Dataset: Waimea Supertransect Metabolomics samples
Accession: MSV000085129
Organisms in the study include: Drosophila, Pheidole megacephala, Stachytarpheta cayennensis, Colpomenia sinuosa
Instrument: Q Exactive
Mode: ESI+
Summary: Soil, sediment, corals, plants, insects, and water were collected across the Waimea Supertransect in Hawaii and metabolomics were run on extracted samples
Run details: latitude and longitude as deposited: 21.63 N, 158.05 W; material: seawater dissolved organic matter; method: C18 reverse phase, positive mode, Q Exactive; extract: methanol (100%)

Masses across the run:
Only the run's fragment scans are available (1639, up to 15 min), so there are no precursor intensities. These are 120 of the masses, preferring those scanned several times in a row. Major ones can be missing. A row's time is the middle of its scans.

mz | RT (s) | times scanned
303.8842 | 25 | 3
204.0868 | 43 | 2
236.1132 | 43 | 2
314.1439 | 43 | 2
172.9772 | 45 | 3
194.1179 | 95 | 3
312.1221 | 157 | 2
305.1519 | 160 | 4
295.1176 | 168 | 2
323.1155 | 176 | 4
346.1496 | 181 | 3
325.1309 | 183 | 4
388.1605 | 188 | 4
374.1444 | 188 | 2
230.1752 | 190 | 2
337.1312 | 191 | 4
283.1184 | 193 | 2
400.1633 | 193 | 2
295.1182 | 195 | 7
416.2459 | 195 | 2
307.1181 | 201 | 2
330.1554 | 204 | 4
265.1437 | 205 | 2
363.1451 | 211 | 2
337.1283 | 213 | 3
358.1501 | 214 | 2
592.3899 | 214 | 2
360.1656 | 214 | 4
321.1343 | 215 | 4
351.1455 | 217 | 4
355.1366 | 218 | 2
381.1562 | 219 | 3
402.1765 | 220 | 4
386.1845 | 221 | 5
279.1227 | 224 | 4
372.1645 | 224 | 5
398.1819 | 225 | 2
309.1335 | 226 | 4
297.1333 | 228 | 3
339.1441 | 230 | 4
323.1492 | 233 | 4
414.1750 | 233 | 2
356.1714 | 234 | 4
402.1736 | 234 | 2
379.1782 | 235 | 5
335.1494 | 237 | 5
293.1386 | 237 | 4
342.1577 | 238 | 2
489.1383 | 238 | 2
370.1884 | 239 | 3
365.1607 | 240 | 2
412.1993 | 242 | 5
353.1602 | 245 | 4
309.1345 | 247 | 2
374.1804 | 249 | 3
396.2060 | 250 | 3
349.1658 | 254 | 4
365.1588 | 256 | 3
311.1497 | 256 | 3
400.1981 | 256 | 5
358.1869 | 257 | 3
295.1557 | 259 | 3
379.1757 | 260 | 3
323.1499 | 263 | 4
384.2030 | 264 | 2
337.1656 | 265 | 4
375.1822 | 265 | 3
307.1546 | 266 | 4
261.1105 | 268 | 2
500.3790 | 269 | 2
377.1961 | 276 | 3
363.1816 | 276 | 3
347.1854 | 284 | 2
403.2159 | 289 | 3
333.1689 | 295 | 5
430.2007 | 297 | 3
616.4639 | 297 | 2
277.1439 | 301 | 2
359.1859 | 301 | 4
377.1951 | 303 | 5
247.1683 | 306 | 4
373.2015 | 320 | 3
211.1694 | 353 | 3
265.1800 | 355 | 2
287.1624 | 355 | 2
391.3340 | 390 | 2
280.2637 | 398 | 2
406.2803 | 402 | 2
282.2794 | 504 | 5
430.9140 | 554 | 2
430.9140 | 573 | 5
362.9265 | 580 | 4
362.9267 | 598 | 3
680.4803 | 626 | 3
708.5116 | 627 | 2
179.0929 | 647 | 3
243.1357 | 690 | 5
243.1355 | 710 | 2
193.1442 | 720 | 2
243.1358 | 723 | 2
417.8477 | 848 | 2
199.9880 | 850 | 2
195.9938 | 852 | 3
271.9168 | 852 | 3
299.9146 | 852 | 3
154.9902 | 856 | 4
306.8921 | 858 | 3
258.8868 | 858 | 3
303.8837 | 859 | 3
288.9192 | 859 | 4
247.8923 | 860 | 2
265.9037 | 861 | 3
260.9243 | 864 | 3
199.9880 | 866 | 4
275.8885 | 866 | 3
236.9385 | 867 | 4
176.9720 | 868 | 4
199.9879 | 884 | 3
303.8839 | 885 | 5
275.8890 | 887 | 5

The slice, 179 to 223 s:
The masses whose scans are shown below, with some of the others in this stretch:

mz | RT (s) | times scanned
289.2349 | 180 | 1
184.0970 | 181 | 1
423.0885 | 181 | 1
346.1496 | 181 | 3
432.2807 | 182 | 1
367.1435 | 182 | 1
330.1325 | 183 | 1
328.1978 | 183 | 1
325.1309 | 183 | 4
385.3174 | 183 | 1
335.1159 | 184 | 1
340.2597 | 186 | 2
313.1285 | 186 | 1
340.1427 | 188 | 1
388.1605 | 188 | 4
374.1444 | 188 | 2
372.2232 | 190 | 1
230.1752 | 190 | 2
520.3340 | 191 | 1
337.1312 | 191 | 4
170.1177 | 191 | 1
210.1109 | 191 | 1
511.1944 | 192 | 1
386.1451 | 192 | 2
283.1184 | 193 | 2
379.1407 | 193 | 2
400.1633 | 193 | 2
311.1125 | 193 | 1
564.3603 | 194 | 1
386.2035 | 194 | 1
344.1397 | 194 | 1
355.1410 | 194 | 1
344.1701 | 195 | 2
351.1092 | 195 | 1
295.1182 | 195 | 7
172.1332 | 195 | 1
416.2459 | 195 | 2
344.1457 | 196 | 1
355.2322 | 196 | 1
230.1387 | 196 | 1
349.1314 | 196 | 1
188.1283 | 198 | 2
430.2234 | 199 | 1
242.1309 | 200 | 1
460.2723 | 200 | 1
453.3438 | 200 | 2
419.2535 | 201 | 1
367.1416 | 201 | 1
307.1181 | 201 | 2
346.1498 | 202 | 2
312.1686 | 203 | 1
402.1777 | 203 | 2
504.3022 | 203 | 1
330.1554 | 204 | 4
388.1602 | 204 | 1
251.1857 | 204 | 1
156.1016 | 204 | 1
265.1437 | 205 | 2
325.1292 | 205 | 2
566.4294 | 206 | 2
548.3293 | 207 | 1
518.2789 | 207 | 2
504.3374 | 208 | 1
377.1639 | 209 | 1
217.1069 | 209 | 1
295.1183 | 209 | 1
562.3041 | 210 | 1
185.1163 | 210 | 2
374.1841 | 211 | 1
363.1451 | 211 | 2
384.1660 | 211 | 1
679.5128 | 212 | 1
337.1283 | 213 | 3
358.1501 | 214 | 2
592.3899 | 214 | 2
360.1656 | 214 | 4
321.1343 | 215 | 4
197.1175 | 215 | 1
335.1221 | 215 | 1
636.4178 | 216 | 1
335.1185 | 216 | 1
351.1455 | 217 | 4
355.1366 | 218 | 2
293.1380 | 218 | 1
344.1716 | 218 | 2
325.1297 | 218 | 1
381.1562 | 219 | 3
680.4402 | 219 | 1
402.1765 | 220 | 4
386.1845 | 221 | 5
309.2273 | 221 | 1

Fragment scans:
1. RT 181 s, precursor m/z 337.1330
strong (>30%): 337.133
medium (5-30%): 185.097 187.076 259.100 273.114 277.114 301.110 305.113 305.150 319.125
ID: Likely calcium adduct ion: CaC11H26N4O3Cl+. Estimated probability 0.58.

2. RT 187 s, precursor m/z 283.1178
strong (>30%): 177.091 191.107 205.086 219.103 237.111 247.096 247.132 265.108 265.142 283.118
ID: Composition C14H19O6+; not identified further. Estimated probability 0.99.
Peaks: 283.118 precursor; 265.108 C14H17O5+ loss of H2O; 247.096 C14H15O4+ loss of 2 H2O; 219.103 C13H15O3+ loss of CH2O2 + H2O; 191.107 C12H15O2+ loss of C2H4O4; 177.091 C11H13O2+ loss of C3H6O4

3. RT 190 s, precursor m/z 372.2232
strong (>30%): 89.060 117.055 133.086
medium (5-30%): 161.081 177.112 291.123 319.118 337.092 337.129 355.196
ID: Tentatively COC(=O)COCCOCCOCCOCCOCCOCCO or a related isomer (C15H30O9, [M+NH4]+). Estimated probability 0.51. Likely class: Carboxylic acids and derivatives.
Chance of each structure for C15H30O9 [M+NH4]+: COC(=O)COCCOCCOCCOCCOCCOCCO: 17%; O=C(O)CCOCCOCCOCCOCCOCCOCCO: 4%; other: 79%
Peaks: 355.196 C15H31O9+ loss of NH3; 177.112 C8H17O4+ loss of C7H17NO5; 161.081 C7H13O4+; 133.086 C6H13O3+; 117.055 C5H9O3+; 89.060 C4H9O2+

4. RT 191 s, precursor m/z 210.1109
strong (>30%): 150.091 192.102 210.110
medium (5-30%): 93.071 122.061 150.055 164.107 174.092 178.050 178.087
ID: Composition C9H17NNaO3+; not identified further. This ion alone may not settle the call.

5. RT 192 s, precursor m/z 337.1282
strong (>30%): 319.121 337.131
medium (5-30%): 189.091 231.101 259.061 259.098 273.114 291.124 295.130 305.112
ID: Composition C17H21O7+; not identified further. Estimated probability 0.94.
Peaks: 337.131 precursor; 291.124 C16H19O5+ loss of CH2O2; 273.114 C16H17O4+ loss of CH2O2 + H2O; 259.098 C15H15O4+ loss of C2H6O3; 259.061 C14H11O5+

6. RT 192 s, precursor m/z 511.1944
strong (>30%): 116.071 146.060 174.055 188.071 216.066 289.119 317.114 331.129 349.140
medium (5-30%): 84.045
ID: By mass alone: 116.071 C5H10NO2+, 84.045 C4H6NO+. Candidate ion formulas, none certain: C23H31N2O11+ 0.26. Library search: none.

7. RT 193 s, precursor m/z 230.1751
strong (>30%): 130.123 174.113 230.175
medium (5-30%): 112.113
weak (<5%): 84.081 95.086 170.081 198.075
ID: [M+H]+ of C12H23NO3, probably Icaridin, CCC(C)OC(=O)N1CCCCC1CCO. Estimated probability 0.81. Likely class: Piperidines.
Chance of each structure for C12H23NO3 [M+H]+: Icaridin, CCC(C)OC(=O)N1CCCCC1CCO: 81%; other: 19%
Peaks: 230.175 precursor; 174.113 C8H16NO3+ (piece *OC(=O)N1CCCCC1CCO); 130.123 C7H16NO+ (piece *N1CCCCC1CCO); 112.113 C7H14N+ loss of C5H10O3

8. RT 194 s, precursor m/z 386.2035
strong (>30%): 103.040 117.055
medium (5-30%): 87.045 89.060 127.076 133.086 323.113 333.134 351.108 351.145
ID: Tentatively COC(=O)COCCOCCOCCOCCOCCOCC(=O)O or a related isomer (C15H28O10, [M+NH4]+). Estimated probability 0.51.
Chance of each structure for C15H28O10 [M+NH4]+: COC(=O)COCCOCCOCCOCCOCCOCC(=O)O: 25%; other: 75%
Peaks: 133.086 C6H13O3+; 127.076 C7H11O2+; 117.055 C5H9O3+; 103.040 C4H7O3+; 89.060 C4H9O2+; 87.045 C4H7O2+

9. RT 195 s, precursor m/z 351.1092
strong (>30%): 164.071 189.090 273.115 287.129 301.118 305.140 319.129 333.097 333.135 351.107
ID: Best ion formula, uncertain: C17H19O8+. A better scan would help confirm this.

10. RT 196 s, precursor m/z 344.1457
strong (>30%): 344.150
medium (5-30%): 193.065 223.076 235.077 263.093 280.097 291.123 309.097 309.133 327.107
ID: Likely calcium adduct ion: CaC14H28N2O3S+. Estimated probability 0.60.

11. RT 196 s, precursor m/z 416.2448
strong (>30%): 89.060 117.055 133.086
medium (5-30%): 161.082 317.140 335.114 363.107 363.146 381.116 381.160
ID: By mass alone: 117.055 C5H9O3+, 89.060 C4H9O2+. Candidate ion formulas, none certain: C24H34NO5+ 0.20. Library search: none.

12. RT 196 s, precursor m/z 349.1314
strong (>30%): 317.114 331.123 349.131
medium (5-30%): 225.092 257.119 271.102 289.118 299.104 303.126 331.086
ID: Likely calcium adduct ion: CaC15H23N3O4+. Estimated probability 0.52.

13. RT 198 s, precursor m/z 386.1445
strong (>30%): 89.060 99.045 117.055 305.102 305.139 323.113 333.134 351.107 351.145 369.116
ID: Composition C17H24NO9+; not identified further. A better scan would help confirm this. Estimated probability 0.96.
Peaks: 323.113 C16H19O7+ loss of CH5NO2; 305.102 C16H17O6+; 117.055 C5H9O3+; 99.045 C5H7O2+; 89.060 C4H9O2+

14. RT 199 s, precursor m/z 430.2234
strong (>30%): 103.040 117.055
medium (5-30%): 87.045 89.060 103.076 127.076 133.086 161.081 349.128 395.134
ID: Candidate ion formulas, none certain: C24H32NO6+ 0.66. If C24H32NO6+: assigned product ions: 161.081 C7H13O4+, 127.076 C7H11O2+, 117.055 C5H9O3+, 103.076 C5H11O2+, 103.040 C4H7O3+, 87.045 C4H7O2+. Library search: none.

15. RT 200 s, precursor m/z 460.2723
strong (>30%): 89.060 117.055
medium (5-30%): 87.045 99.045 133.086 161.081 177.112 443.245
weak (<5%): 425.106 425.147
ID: [M+NH4]+ of C19H38O11; best candidate, uncertain: COC(=O)COCCOCCOCCOCCOCCOCCOCCOCCO. Estimated probability 0.53. Likely class: Carboxylic acids and derivatives.
Chance of each structure for C19H38O11 [M+NH4]+: COC(=O)COCCOCCOCCOCCOCCOCCOCCOCCO: 53%; O=C(O)CCOCCOCCOCCOCCOCCOCCOCCOCCO: 15%; other: 32%
Peaks: 177.112 C8H17O4+; 161.081 C7H13O4+; 133.086 C6H13O3+; 117.055 C5H9O3+; 99.045 C5H7O2+; 89.060 C4H9O2+; 87.045 C4H7O2+

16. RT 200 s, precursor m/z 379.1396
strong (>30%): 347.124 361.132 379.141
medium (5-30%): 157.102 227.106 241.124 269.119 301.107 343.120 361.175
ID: Best ion formula, uncertain: C19H23O8+. Estimated probability 0.84.
Peaks: 379.141 precursor; 361.132 C19H21O7+ loss of H2O; 343.120 C19H19O6+ loss of 2 H2O; 301.107 C17H17O5+ loss of C2H6O3; 269.119 C17H17O3+ loss of C2H6O5; 241.124 C16H17O2+ loss of C3H6O6; 157.102 C12H13+

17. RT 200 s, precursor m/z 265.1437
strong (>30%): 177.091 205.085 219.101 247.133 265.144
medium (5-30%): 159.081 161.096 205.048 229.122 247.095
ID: Composition C15H21O4+; not identified further. A better scan would help confirm this. Estimated probability 0.98.
Peaks: 265.144 precursor; 219.101 C13H15O3+ loss of C2H6O; 177.091 C11H13O2+ loss of C4H8O2; 161.096 C11H13O+ loss of C4H8O3; 159.081 C11H11O+ loss of C4H10O3

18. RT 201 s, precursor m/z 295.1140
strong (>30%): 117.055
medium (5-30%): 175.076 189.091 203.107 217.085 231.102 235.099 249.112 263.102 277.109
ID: Best ion formula, uncertain: C13H20NaO6+. This ion alone may not settle the call. Estimated probability 0.68.
Peaks: 249.112 C12H18NaO4+ loss of CH2O2; 235.099 C13H15O4+; 217.085 C11H14NaO3+ loss of C2H6O3; 203.107 C13H15O2+; 189.091 C12H13O2+; 175.076 C11H11O2+; 117.055 C5H9O3+ loss of C8H11NaO3

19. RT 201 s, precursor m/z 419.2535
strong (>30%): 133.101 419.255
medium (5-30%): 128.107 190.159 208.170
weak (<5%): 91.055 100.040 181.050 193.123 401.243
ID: Candidate ion formulas, none certain: C23H35N2O5+ 0.58. The first would be C23H34N2O5 as [M+H]+. If C23H35N2O5+: assigned ions: 208.170 C13H22NO+, 193.123 C12H17O2+, 190.159 C13H20N+, 181.050 C9H9O4+, 133.101 C10H13+, 128.107 C7H14NO+, 100.040 C4H6NO2+, 91.055 C7H7+. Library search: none.

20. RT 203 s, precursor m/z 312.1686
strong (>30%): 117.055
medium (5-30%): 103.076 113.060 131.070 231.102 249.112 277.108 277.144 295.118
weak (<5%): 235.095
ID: By mass alone: 117.055 C5H9O3+, 113.060 C6H9O2+, 103.076 C5H11O2+. No confident formula. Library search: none.

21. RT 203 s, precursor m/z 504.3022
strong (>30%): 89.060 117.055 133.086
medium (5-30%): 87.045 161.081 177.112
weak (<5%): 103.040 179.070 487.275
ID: [M+NH4]+ of C21H42O12, probably COC(=O)COCCOCCOCCOCCOCCOCCOCCOCCOCCO. Estimated probability 0.77. Likely class: Carboxylic acids and derivatives.
Chance of each structure for C21H42O12 [M+NH4]+: COC(=O)COCCOCCOCCOCCOCCOCCOCCOCCOCCO: 77%; other: 23%
Peaks: 177.112 C8H17O4+ (piece *CCOCCOCCOCCO); 161.081 C7H13O4+; 133.086 C6H13O3+ (piece *CCOCCOCCO); 117.055 C5H9O3+; 89.060 C4H9O2+ (piece *CCOCCO); 87.045 C4H7O2+

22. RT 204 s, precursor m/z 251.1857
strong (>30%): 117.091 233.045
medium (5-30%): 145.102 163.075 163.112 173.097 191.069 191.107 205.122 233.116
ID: Best ion formula, uncertain: C12H27O5+. A better scan would help confirm this. Much of the strong signal is not assigned to this ion.

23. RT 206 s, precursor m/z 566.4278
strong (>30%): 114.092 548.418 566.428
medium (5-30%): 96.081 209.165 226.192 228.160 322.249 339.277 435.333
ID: [M+H]+ of C30H55N5O5; best candidate, uncertain: O=C1CCCCCNC(=O)CCCCCNC(=O)CCCCCNC(=O)CCCCCNC(=O)CCCCCN1. Estimated probability 0.58.
Chance of each structure for C30H55N5O5 [M+H]+: O=C1CCCCCNC(=O)CCCCCNC(=O)CCCCCNC(=O)CCCCCNC(=O)CCCCCN1: 58%; other: 42%
Peaks: 566.428 precursor; 548.418 C30H54N5O4+ loss of H2O; 435.333 C24H43N4O3+ loss of C6H13NO2; 339.277 C18H35N4O2+; 322.249 C18H32N3O2+; 228.160 C12H22NO3+; 226.192 C12H24N3O+; 209.165 C12H21N2O+; 114.092 C6H12NO+; 96.081 C6H10N+

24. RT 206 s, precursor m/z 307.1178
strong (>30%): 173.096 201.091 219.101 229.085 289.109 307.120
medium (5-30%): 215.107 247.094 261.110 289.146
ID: Composition C16H19O6+; not identified further. A better scan would help confirm this. Estimated probability 0.95.
Peaks: 307.120 precursor; 289.109 C16H17O5+ loss of H2O; 219.101 C13H15O3+ loss of C3H4O3; 215.107 C14H15O2+ loss of C2H4O4; 173.096 C12H13O+ loss of C4H6O5

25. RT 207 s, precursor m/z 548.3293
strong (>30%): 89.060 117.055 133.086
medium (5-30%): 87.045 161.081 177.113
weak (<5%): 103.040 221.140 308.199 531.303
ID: [M+NH4]+ of C23H46O13, probably COC(=O)COCCOCCOCCOCCOCCOCCOCCOCCOCCOCCO. Estimated probability 0.72. Likely class: Carboxylic acids and derivatives.
Chance of each structure for C23H46O13 [M+NH4]+: COC(=O)COCCOCCOCCOCCOCCOCCOCCOCCOCCOCCO: 72%; O=C(O)CCOCCOCCOCCOCCOCCOCCOCCOCCOCCOCCO: 4%; other: 24%
Peaks: 177.113 C8H17O4+ (piece *CCOCCOCCOCCO); 161.081 C7H13O4+; 133.086 C6H13O3+ (piece *CCOCCOCCO); 117.055 C5H9O3+; 103.040 C4H7O3+; 89.060 C4H9O2+ (piece *CCOCCO); 87.045 C4H7O2+

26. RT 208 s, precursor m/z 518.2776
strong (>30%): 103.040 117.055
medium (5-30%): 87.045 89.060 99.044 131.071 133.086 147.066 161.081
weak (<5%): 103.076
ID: [M+NH4]+ of C21H40O13; best candidate, uncertain: COC(=O)COCCOCCOCCOCCOCCOCCOCCOCCOCC(=O)O. Estimated probability 0.64. Likely class: Carboxylic acids and derivatives.
Chance of each structure for C21H40O13 [M+NH4]+: COC(=O)COCCOCCOCCOCCOCCOCCOCCOCCOCC(=O)O: 64%; other: 36%
Peaks: 161.081 C7H13O4+; 147.066 C6H11O4+; 133.086 C6H13O3+; 131.071 C6H11O3+; 117.055 C5H9O3+; 103.076 C5H11O2+; 103.040 C4H7O3+; 99.044 C5H7O2+; 89.060 C4H9O2+; 87.045 C4H7O2+

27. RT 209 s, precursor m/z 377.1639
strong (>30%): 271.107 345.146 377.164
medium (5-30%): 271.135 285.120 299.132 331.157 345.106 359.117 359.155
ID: Likely calcium adduct ion: CaC14H31N3O4S+. Estimated probability 0.61.

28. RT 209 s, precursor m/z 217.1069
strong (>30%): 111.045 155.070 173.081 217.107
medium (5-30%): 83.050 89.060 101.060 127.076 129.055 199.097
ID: [M+H]+ of C10H16O5; best candidate, uncertain: Lactone G (AA-DEG), O=C1CCCCC(=O)OCCOCCO1. Estimated probability 0.62.
Chance of each structure for C10H16O5 [M+H]+: Lactone G (AA-DEG), O=C1CCCCC(=O)OCCOCCO1: 62%; other: 38%
Peaks: 217.107 precursor; 199.097 C10H15O4+ loss of H2O; 173.081 C8H13O4+ loss of C2H4O; 155.070 C8H11O3+ loss of C2H6O2; 129.055 C6H9O3+ loss of C4H8O2; 127.076 C7H11O2+ loss of C3H6O3; 111.045 C6H7O2+ loss of C4H10O3; 101.060 C5H9O2+ loss of C5H8O3; 89.060 C4H9O2+ loss of C6H8O3; 83.050 C5H7O+ loss of C5H10O4

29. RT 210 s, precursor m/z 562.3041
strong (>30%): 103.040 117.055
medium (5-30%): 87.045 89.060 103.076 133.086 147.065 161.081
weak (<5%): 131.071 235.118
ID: [M+NH4]+ of C23H44O14; best candidate, uncertain: COC(=O)COCCOCCOCCOCCOCCOCCOCCOCCOCCOCC(=O)O. Estimated probability 0.63. Likely class: Carboxylic acids and derivatives.
Chance of each structure for C23H44O14 [M+NH4]+: COC(=O)COCCOCCOCCOCCOCCOCCOCCOCCOCCOCC(=O)O: 63%; other: 37%
Peaks: 161.081 C7H13O4+; 147.065 C6H11O4+; 133.086 C6H13O3+; 117.055 C5H9O3+; 103.076 C5H11O2+; 103.040 C4H7O3+; 89.060 C4H9O2+; 87.045 C4H7O2+

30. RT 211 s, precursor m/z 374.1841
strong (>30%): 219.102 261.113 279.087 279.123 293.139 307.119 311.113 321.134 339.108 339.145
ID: Likely metal adduct ion. Estimated probability 0.68.

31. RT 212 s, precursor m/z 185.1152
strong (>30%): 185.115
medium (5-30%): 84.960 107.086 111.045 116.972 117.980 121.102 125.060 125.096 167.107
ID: By mass alone: 111.045 C6H7O2+. No confident formula. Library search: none.

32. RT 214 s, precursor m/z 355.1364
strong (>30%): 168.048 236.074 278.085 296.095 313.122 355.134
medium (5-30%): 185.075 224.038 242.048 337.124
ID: No confident formula. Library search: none.

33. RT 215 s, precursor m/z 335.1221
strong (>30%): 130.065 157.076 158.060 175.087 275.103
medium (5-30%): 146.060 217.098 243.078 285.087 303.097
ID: Likely calcium adduct ion: CaC8H24N4O6Na+. Estimated probability 0.54.

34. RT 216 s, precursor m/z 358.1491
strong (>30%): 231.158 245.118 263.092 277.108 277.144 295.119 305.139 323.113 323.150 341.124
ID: Composition C16H24NO8+; not identified further. Estimated probability 1.00.
Peaks: 341.124 C16H21O8+ loss of NH3; 323.113 C16H19O7+ loss of H2O + NH3; 295.119 C15H19O6+ loss of CH5NO2; 277.108 C15H17O5+; 263.092 C14H15O5+; 245.118 C15H17O3+

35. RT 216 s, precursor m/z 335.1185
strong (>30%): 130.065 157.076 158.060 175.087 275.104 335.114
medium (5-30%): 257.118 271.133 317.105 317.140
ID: By mass alone: 157.076 C10H9N2+, 130.065 C9H8N+. No confident formula. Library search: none.

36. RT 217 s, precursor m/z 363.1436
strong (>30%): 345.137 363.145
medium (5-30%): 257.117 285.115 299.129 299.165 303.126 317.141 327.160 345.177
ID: Best ion formula, uncertain: C19H23O7+. Estimated probability 0.84.
Peaks: 363.145 precursor; 317.141 C18H21O5+ loss of CH2O2; 299.129 C18H19O4+ loss of CH2O2 + H2O

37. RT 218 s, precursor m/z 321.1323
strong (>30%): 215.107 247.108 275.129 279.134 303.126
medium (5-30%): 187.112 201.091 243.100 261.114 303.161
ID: Mass differences fit CH2O2 to 275.129. No confident formula. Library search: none.

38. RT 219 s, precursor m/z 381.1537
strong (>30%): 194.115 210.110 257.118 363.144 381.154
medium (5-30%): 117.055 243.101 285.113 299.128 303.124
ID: Mass differences fit H2O to 363.144. Candidate ion formulas, none certain: C19H25O8+ 0.88. The first would be C19H24O8 as [M+H]+. If C19H25O8+: peaks explained: 363.144 C19H23O7+, 303.124 C17H19O5+, 299.128 C18H19O4+, 285.113 C17H17O4+, 257.118 C16H17O3+, 117.055 C5H9O3+. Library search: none.

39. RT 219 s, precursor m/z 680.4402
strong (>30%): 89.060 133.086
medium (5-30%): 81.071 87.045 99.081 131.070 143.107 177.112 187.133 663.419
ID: Tentatively OCCOCCOCCOCCOCCOCCOCCCCOCCOCCOCCOCCOCCOCCOCCO or a related isomer (C30H62O15, [M+NH4]+). Estimated probability 0.52. Likely class: Organooxygen compounds.
Peaks: 663.419 C30H63O15+ loss of NH3; 187.133 C10H19O3+; 177.112 C8H17O4+; 143.107 C8H15O2+; 133.086 C6H13O3+; 131.070 C6H11O3+; 99.081 C6H11O+; 89.060 C4H9O2+; 87.045 C4H7O2+; 81.071 C6H9+

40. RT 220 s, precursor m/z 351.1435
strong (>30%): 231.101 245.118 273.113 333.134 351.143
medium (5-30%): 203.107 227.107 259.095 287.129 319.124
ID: Ion C18H23O7+, likely [M+H]+ of C18H22O7; structure open. Estimated probability 0.74.
Peaks: 351.143 precursor; 333.134 C18H21O6+ loss of H2O; 287.129 C17H19O4+ loss of CH2O2 + H2O; 273.113 C16H17O4+ loss of C2H6O3; 245.118 C15H17O3+ loss of C3H6O4; 227.107 C15H15O2+ loss of C3H8O5; 203.107 C13H15O2+ loss of C5H8O5

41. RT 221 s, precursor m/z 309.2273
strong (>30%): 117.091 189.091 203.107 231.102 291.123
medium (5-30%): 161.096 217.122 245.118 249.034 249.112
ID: Ion C15H33O6+, likely [M+H]+ of C15H32O6; structure open. Much of the strong signal is not assigned to this ion.

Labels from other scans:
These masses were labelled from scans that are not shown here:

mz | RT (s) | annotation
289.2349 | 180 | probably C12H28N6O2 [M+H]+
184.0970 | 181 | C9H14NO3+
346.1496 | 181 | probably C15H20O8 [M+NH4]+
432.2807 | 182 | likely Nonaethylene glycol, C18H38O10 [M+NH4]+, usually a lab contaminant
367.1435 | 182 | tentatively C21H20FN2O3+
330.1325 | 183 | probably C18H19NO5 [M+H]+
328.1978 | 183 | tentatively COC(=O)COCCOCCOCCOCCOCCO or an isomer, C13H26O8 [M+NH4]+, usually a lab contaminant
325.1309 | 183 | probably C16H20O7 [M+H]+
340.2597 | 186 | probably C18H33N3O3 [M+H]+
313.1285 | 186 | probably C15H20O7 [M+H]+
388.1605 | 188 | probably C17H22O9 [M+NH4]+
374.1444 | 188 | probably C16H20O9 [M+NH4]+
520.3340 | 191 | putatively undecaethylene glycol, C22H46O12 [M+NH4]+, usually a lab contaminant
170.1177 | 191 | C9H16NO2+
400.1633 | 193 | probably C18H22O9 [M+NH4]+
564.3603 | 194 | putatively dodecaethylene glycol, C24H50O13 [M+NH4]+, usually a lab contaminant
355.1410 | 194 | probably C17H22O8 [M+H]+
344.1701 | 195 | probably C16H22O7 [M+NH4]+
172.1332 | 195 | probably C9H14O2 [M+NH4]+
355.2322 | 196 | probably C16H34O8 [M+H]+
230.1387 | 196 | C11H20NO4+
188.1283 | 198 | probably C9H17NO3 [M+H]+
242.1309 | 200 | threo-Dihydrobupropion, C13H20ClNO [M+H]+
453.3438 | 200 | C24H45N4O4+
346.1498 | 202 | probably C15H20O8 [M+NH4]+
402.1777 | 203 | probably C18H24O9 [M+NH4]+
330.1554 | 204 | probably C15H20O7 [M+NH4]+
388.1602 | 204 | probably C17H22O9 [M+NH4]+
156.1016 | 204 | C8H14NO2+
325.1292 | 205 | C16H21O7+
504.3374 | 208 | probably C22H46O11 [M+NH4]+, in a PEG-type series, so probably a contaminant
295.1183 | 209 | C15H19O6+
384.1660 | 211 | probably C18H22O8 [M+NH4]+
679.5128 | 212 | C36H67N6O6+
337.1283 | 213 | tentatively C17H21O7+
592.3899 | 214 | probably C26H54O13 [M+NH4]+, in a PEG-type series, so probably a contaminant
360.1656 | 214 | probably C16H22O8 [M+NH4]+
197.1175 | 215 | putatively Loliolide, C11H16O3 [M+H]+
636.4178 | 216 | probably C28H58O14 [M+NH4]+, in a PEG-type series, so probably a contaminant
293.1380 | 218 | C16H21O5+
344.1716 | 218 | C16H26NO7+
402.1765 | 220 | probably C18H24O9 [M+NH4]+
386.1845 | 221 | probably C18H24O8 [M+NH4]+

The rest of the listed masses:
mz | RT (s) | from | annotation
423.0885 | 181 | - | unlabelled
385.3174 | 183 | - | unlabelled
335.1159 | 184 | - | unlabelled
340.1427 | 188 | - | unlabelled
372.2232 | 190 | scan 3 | tentatively COC(=O)COCCOCCOCCOCCOCCOCCO or an isomer, C15H30O9 [M+NH4]+, usually a lab contaminant
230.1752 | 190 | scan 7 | likely Icaridin, C12H23NO3 [M+H]+
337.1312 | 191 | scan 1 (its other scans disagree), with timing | probably [M+H-H2O]+ of the molecule that gives 355.1410 (C17H22O8)
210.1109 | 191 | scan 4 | probably C9H17NNaO3+
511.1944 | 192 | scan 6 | unlabelled
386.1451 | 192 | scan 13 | probably C17H24NO9+
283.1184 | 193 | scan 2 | C14H19O6+
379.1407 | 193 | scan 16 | tentatively C19H23O8+
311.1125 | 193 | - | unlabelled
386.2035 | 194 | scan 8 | tentatively COC(=O)COCCOCCOCCOCCOCCOCC(=O)O or an isomer, C15H28O10 [M+NH4]+, usually a lab contaminant
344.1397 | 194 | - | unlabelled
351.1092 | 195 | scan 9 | tentatively C17H19O8+
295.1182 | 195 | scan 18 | tentatively C13H20NaO6+
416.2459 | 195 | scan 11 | unlabelled
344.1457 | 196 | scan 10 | probably a calcium adduct ion
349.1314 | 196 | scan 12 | probably a calcium adduct ion
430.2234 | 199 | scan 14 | unlabelled
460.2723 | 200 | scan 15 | tentatively COC(=O)COCCOCCOCCOCCOCCOCCOCCOCCO, C19H38O11 [M+NH4]+, usually a lab contaminant
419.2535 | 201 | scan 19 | unlabelled
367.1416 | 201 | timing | probably [M+H-H2O]+ of the molecule that gives 402.1777 (C18H24O9)
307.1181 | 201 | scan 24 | probably C16H19O6+
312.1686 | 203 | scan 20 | unlabelled
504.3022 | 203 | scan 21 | likely COC(=O)COCCOCCOCCOCCOCCOCCOCCOCCOCCO, C21H42O12 [M+NH4]+, usually a lab contaminant
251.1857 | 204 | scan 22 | tentatively C12H27O5+ (the spectrum may be mixed)
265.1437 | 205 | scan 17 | probably C15H21O4+
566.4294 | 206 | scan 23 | tentatively O=C1CCCCCNC(=O)CCCCCNC(=O)CCCCCNC(=O)CCCCCNC(=O)CCCCCN1, C30H55N5O5 [M+H]+, usually a lab contaminant
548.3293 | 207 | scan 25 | likely COC(=O)COCCOCCOCCOCCOCCOCCOCCOCCOCCOCCO, C23H46O13 [M+NH4]+, usually a lab contaminant
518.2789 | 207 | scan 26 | tentatively COC(=O)COCCOCCOCCOCCOCCOCCOCCOCCOCC(=O)O, C21H40O13 [M+NH4]+, usually a lab contaminant
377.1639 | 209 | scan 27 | probably a calcium adduct ion
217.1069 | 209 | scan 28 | tentatively Lactone G (AA-DEG), C10H16O5 [M+H]+, usually a lab contaminant
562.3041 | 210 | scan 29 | tentatively COC(=O)COCCOCCOCCOCCOCCOCCOCCOCCOCCOCC(=O)O, C23H44O14 [M+NH4]+, usually a lab contaminant
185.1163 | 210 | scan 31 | unlabelled
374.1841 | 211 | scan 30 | probably a metal adduct ion
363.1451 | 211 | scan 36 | tentatively C19H23O7+
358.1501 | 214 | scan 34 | C16H24NO8+
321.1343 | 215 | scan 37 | unlabelled
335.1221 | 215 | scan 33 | probably a calcium adduct ion
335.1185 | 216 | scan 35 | unlabelled
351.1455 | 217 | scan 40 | probably C18H22O7 [M+H]+
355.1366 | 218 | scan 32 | unlabelled
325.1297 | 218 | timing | probably [M+H-H2O]+ of the molecule that gives 360.1656 (C16H22O8)
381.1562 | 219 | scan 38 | unlabelled
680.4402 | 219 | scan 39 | tentatively OCCOCCOCCOCCOCCOCCOCCCCOCCOCCOCCOCCOCCOCCOCCO or an isomer, C30H62O15 [M+NH4]+, usually a lab contaminant
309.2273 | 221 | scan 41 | probably C15H32O6 [M+H]+ (the spectrum may be mixed)

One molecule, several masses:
- At 194 s, 2 masses probably come from one molecule, C17H22O8: 355.1410 [M+H]+ and 337.1312 [M+H-H2O]+.
- At 203 s, 2 masses probably come from one molecule, C18H24O9: 402.1777 [M+NH4]+ and 367.1416 [M+H-H2O]+.
- At 214 s, 2 masses probably come from one molecule, C16H22O8: 360.1656 [M+NH4]+ and 325.1297 [M+H-H2O]+.